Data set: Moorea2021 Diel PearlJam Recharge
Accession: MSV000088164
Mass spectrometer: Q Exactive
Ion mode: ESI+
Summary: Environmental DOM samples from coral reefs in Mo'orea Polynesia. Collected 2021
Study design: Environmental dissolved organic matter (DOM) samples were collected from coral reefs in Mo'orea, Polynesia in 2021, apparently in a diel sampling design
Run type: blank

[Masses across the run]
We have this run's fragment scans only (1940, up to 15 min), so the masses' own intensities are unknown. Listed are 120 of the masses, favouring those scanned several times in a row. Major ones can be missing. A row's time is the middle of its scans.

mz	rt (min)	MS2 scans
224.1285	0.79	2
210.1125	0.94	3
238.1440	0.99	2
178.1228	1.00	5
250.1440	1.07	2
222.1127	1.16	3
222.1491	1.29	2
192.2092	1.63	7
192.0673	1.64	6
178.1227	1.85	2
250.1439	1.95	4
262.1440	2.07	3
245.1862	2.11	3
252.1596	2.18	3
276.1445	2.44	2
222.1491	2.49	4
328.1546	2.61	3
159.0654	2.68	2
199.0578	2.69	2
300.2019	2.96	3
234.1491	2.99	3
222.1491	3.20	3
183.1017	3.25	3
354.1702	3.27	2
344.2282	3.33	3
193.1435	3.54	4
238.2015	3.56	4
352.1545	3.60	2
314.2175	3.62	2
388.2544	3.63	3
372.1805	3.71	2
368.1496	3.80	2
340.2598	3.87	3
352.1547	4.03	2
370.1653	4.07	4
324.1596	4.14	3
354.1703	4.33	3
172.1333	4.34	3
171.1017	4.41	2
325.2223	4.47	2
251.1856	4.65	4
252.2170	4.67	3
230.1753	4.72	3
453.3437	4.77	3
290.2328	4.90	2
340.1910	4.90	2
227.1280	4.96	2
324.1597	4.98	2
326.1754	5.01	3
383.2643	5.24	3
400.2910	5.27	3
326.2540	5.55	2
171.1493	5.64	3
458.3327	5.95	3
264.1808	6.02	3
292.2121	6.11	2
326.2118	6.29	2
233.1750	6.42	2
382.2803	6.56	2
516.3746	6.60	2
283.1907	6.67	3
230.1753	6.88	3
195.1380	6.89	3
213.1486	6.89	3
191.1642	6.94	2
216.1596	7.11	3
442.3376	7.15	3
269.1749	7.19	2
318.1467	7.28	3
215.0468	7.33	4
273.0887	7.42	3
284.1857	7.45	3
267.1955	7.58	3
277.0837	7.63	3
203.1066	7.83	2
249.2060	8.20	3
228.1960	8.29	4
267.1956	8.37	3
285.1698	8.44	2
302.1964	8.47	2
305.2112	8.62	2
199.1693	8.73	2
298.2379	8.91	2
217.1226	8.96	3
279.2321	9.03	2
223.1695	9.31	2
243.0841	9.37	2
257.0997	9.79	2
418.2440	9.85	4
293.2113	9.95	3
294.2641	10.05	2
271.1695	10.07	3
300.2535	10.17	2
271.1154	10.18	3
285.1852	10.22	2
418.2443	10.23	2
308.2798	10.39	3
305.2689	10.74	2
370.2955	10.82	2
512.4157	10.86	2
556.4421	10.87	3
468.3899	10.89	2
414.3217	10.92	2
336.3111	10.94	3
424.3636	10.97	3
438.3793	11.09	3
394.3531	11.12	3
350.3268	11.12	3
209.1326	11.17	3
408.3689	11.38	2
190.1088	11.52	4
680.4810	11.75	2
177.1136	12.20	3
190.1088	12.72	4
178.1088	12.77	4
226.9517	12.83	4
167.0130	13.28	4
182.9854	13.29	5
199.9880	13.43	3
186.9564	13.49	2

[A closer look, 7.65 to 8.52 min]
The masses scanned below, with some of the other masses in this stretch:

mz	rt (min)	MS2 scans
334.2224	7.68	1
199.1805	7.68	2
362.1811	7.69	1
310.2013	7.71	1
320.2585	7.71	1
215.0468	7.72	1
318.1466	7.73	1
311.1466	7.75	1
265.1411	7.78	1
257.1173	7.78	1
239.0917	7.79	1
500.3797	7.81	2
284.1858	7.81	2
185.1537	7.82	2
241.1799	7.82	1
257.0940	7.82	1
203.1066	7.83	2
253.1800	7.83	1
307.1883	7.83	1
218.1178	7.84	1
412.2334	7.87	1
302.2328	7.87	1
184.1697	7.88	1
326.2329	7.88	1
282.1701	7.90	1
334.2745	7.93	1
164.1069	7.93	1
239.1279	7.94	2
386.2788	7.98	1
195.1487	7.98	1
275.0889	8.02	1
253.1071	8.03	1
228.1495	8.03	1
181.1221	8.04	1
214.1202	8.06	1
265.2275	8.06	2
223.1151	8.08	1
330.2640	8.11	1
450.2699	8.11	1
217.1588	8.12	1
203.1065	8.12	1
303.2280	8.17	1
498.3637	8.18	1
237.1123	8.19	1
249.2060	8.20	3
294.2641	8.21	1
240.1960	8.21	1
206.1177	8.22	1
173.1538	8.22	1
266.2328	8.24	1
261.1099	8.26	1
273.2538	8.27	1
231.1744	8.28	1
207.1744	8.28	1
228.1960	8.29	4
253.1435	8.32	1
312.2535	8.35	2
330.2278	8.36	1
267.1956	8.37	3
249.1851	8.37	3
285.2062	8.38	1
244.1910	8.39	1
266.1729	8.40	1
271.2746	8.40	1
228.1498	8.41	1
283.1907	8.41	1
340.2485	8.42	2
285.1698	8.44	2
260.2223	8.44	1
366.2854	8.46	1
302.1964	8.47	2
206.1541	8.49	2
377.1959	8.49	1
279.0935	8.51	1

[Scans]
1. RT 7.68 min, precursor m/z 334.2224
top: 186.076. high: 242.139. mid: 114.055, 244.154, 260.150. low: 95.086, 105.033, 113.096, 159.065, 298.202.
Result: Ion formula probably C16H32NO6+. Another ion of the same compound would help confirm this. Much of the strong signal is not assigned to this ion.

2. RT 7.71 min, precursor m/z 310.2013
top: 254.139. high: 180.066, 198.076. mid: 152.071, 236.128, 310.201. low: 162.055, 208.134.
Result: Fragment formulas: 254.139 C13H20NO4+, 236.128 C13H18NO3+, 208.134 C12H18NO2+, 198.076 C9H12NO4+, 180.066 C9H10NO3+, 152.071 C8H10NO2+. Ion formula C17H28NO4+; adduct and structure open.

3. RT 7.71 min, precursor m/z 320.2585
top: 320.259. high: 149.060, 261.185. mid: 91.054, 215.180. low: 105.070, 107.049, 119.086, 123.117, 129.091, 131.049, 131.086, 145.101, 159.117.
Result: Peaks explained: 261.185 C17H25O2+, 215.180 C16H23+, 149.060 C9H9O2+. Ion formula C20H34NO2+; adduct and structure open.

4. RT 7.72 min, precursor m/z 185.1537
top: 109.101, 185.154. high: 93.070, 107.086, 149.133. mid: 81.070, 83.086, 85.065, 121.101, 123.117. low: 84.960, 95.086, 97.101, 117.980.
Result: Assigned product ions: 149.133 C11H17+, 109.101 C8H13+, 107.086 C8H11+, 93.070 C7H9+. C11H21O2+; most likely C11H20O2 as [M+H]+. No structure assigned.

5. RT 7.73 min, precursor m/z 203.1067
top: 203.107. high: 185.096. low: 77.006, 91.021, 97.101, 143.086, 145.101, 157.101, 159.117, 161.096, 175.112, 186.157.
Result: Peaks explained: 185.096 C13H13O+, 161.096 C11H13O+. Ion formula C13H15O2+; adduct and structure open.

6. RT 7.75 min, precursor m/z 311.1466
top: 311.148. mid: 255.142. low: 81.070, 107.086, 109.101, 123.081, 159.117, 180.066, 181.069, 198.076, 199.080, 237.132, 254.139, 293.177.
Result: Ion formula probably C14H24NaO6+. This spectrum alone may not be enough to confirm it.

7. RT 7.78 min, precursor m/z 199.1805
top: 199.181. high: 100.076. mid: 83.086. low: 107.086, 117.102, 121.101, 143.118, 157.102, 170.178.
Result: Assigned product ions: 100.076 C5H10NO+, 83.086 C6H11+. C11H23N2O+; most likely C11H22N2O as [M+H]+. No structure assigned.

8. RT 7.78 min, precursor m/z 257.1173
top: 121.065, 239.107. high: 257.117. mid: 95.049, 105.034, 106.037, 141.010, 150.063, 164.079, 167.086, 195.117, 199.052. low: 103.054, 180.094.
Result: Fragments: 239.107 C16H15O2+, 121.065 C8H9O+, 95.049 C6H7O+. Ion formula C16H17O3+; adduct and structure open.

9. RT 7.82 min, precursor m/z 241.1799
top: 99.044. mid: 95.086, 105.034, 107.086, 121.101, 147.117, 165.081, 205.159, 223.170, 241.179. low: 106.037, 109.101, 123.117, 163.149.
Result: Ion formula C14H25O3+; adduct and structure open.

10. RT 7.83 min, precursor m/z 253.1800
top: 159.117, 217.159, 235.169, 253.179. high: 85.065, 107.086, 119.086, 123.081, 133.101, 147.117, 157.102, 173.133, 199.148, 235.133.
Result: C15H25O3+; most likely C15H24O3 as [M+H]+. No structure assigned.

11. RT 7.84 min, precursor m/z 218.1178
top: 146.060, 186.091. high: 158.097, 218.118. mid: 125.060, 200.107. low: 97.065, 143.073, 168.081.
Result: Peaks explained: 186.091 C12H12NO+, 158.097 C11H12N+, 146.060 C9H8NO+, 125.060 C7H9O2+. C13H16NO2+; most likely C13H15NO2 as [M+H]+. No structure assigned.

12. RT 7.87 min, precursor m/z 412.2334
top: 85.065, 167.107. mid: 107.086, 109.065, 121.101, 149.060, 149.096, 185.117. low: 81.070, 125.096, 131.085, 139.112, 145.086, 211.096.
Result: Ion formula C21H34NO7+; adduct and structure open.

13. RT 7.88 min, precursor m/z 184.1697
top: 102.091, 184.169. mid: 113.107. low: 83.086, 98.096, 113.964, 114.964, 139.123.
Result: C11H22NO+; most likely C11H21NO as [M+H]+. No structure assigned.

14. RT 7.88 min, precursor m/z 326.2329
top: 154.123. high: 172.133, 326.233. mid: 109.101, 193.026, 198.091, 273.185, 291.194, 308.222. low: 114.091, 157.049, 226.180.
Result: Ion formula C18H32NO4+; adduct and structure open.

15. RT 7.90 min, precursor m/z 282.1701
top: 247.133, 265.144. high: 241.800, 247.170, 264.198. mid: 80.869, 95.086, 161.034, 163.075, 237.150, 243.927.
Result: Ion formula C15H24NO4+; adduct and structure open.

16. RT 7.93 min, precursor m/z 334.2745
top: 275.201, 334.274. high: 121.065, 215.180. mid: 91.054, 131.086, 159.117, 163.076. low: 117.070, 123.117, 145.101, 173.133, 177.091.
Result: Ion formula C21H36NO2+; adduct and structure open.

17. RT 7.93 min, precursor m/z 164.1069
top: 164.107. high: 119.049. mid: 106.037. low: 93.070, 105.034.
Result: Ion formula C10H14NO+; adduct and structure open. Likely class: Benzene and substituted derivatives.

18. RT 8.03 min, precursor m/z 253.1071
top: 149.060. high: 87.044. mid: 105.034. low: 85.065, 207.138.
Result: C13H17O5+; most likely C13H16O5 as [M+H]+. No structure assigned.
Candidates for C13H16O5 [M+H]+, with the chance of each: 2-(2-acetyloxyethoxy)ethyl benzoate, CC(=O)OCCOCCOC(=O)c1ccccc1 (in silico) (17%); 2-hydroxyethyl 2-(2-phenyl-1,3-dioxolan-2-yl)acetate, O=C(CC1(c2ccccc2)OCCO1)OCCO (5%); none of these (78%)

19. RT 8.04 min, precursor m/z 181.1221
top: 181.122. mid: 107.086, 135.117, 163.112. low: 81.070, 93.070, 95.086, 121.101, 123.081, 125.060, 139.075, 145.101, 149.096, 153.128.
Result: Neutral losses: H2O (water) to 163.112, CH2O2 (formic acid (or H2O + CO)) to 135.117, C3H6O2 (methyl acetate or propionic acid) to 107.086. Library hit: Dihydroactinidiolide; C11H16O2; [M+H]+; CC1(C)CCCC2(C)OC(=O)C=C12.

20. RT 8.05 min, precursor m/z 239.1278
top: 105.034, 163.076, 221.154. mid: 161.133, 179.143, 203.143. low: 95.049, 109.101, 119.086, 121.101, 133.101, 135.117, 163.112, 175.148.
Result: Peaks explained: 163.076 C10H11O2+, 161.133 C12H17+, 135.117 C10H15+, 109.101 C8H13+, 105.034 C7H5O+, 95.049 C6H7O+. C13H19O4+; most likely C13H18O4 as [M+H]+. No structure assigned.

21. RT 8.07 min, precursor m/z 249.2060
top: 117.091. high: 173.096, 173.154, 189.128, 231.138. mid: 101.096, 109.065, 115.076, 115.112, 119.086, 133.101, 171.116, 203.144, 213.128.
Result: C13H29O4+; most likely C13H28O4 as [M+H]+. No structure assigned. Likely class: Organooxygen compounds.

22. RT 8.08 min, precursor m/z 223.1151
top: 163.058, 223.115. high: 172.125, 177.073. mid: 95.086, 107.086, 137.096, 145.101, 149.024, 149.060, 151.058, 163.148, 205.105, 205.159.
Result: Ion formula C13H19OS+; adduct and structure open.

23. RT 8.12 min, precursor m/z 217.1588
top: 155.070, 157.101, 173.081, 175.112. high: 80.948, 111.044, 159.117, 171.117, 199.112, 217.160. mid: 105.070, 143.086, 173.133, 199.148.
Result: Assigned ions: 175.112 C12H15O+, 159.117 C12H15+, 157.101 C12H13+. Ion formula C15H21O+; adduct and structure open.

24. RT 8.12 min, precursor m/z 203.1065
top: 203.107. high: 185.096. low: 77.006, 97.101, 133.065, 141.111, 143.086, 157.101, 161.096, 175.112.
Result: Assigned product ions: 185.096 C13H13O+, 161.096 C11H13O+, 157.101 C12H13+, 143.086 C11H11+. Ion formula C13H15O2+; adduct and structure open.

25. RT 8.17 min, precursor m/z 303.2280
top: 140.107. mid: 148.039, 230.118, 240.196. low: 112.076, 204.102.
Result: Fragments with one fitting formula: 140.107 C8H14NO+, 112.076 C6H10NO+. Formula candidates: C15H31N2O4+, score 0.83. The first would be C15H30N2O4 as [M+H]+.

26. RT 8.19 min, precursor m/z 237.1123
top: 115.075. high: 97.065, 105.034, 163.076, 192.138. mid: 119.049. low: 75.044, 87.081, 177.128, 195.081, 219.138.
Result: C13H17O4+; most likely C13H16O4 as [M+H]+. No structure assigned. Likely class: Benzene and substituted derivatives.

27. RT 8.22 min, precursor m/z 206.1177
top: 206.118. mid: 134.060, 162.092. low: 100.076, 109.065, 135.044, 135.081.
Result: Peaks explained: 162.092 C10H12NO+, 135.081 C9H11O+, 135.044 C8H7O2+, 134.060 C8H8NO+, 109.065 C7H9O+, 100.076 C5H10NO+. Ion formula C12H16NO2+; adduct and structure open.

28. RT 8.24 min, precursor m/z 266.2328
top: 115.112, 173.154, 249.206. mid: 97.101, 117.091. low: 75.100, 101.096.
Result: Elutes with scan 21, and together they fit one molecule, C13H28O4, as [M+H]+ there and [M+NH4]+ here. Mass differences fit NH3 to 249.206. [M+NH4]+ of C13H28O4, probably Tri(propylene glycol) butyl ether, CCCCOCC(C)OCC(C)OCC(C)O. Likely class: Organooxygen compounds.
Candidates for C13H28O4 [M+NH4]+, with the chance of each: Tri(propylene glycol) butyl ether, CCCCOCC(C)OCC(C)OCC(C)O (71%); 3-[3-(3-butoxypropoxy)propoxy]propan-1-ol, CCCCOCCCOCCCOCCCO (8%); none of these (21%)

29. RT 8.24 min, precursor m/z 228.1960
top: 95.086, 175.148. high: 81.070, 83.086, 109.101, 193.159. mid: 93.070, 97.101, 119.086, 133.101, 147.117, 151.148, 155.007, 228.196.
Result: Ion formula C13H26NO2+; adduct and structure open. Likely class: Fatty Acyls.

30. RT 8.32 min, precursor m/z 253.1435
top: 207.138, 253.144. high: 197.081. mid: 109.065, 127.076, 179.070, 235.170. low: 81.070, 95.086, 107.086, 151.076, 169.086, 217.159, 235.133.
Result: C14H21O4+; most likely C14H20O4 as [M+H]+. No structure assigned.

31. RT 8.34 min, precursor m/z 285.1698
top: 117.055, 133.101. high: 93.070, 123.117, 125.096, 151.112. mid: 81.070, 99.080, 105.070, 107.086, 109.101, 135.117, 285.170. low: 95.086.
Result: Ion formula C15H25O5+; adduct and structure open.

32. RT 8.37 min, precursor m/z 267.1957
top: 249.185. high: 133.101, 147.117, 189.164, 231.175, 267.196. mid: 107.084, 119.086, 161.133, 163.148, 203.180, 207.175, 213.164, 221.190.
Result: Peaks explained: 249.185 C16H25O2+, 231.175 C16H23O+. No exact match. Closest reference: 12,15-dihydroxy-7-methyl-8-oxabicyclo[11.3.0]hexadeca-2,10-dien-9-one, CC1CCCC=CC2CC(O)CC2C(O)C=CC(=O)O1 ([M+H-H2O]+ 263.1642), shifted by +4.0313 (+H4). That gives C16H27O3+. Suggests four more hydrogens. Treat the relationship as a lead only.

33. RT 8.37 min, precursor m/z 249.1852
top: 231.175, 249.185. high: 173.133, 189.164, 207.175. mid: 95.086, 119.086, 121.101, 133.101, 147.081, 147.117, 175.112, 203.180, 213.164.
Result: Fragments: 231.175 C16H23O+, 207.175 C14H23O+, 189.164 C14H21+, 173.133 C13H17+. Ion formula C16H25O2+; adduct and structure open.

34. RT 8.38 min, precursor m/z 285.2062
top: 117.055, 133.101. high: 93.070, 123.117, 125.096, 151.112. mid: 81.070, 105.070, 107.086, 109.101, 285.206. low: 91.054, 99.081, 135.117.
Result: Assigned ions: 133.101 C10H13+, 117.055 C5H9O3+. Ion formula C16H29O4+; adduct and structure open.

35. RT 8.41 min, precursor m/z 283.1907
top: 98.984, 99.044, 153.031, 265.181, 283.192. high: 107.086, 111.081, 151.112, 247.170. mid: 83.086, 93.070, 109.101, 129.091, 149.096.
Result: Mass differences fit H2O to 265.181, 2 H2O to 247.170. C16H27O4+; most likely C16H26O4 as [M+H]+. No structure assigned.

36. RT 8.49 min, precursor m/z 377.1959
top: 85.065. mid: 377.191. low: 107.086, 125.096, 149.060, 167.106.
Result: C21H29O6+; most likely C21H28O6 as [M+H]+. No structure assigned.

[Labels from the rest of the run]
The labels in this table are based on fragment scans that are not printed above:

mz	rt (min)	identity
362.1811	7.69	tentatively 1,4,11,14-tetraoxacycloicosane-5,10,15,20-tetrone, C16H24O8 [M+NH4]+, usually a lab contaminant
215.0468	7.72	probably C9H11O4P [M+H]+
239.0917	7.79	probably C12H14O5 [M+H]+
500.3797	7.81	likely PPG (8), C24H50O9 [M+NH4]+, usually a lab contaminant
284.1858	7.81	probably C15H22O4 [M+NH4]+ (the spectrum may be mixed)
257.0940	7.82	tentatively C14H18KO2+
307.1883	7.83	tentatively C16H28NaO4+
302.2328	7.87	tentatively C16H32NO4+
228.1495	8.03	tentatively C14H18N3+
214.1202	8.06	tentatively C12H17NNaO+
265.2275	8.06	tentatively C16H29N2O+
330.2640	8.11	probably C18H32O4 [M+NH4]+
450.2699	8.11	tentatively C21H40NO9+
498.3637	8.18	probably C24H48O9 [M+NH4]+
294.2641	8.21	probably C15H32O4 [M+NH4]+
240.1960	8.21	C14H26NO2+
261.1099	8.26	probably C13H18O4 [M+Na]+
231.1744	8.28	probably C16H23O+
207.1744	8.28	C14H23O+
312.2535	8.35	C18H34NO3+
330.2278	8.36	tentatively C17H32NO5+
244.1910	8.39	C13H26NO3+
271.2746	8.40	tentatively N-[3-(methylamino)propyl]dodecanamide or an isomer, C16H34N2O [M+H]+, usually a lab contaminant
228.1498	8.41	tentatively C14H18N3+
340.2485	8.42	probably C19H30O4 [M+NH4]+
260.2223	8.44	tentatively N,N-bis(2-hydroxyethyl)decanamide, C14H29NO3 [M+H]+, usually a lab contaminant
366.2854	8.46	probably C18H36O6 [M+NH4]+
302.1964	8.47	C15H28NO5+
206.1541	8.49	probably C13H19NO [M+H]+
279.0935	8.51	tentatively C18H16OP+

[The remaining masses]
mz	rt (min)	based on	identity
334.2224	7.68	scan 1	tentatively C16H32NO6+ (the spectrum may be mixed)
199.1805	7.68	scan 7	probably C11H22N2O [M+H]+
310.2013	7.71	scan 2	C17H28NO4+
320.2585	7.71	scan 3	C20H34NO2+
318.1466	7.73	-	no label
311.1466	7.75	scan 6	tentatively C14H24NaO6+
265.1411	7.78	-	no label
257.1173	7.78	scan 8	C16H17O3+
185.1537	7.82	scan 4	probably C11H20O2 [M+H]+
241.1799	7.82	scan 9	C14H25O3+
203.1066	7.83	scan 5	C13H15O2+
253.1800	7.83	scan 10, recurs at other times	probably C15H24O3 [M+H]+ (perhaps background, or a peak's tail)
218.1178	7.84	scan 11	probably C13H15NO2 [M+H]+
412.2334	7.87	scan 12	C21H34NO7+
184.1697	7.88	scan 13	probably C11H21NO [M+H]+
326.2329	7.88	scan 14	C18H32NO4+
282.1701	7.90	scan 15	C15H24NO4+
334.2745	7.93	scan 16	C21H36NO2+
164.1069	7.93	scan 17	C10H14NO+
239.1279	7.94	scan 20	probably C13H18O4 [M+H]+
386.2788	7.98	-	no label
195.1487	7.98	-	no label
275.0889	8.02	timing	probably [M+Na]+ of the molecule that gives 253.1071 (C13H16O5)
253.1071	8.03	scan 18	probably C13H16O5 [M+H]+
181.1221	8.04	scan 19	putatively Dihydroactinidiolide, C11H16O2 [M+H]+
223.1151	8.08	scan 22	C13H19OS+
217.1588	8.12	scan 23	C15H21O+
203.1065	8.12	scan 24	C13H15O2+
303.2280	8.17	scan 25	no label
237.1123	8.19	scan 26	probably C13H16O4 [M+H]+
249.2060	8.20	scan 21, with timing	probably [M+H]+ of the molecule that gives 266.2328 (likely Tri(propylene glycol) butyl ether), usually a lab contaminant
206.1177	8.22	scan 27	C12H16NO2+
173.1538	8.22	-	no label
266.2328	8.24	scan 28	likely Tri(propylene glycol) butyl ether, C13H28O4 [M+NH4]+, usually a lab contaminant
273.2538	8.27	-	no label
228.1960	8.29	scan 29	C13H26NO2+
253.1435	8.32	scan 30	probably C14H20O4 [M+H]+
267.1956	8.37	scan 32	C16H27O3+
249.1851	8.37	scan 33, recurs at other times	C16H25O2+ (perhaps background, or a peak's tail)
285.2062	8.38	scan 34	C16H29O4+
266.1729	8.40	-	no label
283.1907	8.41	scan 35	probably C16H26O4 [M+H]+
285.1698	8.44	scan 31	C15H25O5+
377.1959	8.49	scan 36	probably C21H28O6 [M+H]+

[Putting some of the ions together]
- At 8.03 min, 2 masses probably come from one molecule, C13H16O5: 253.1071 [M+H]+ and 275.0889 [M+Na]+.
- At 8.24 min, 2 masses probably come from one molecule, likely Tri(propylene glycol) butyl ether (C13H28O4), usually a lab contaminant: 266.2328 [M+NH4]+ and 249.2060 [M+H]+.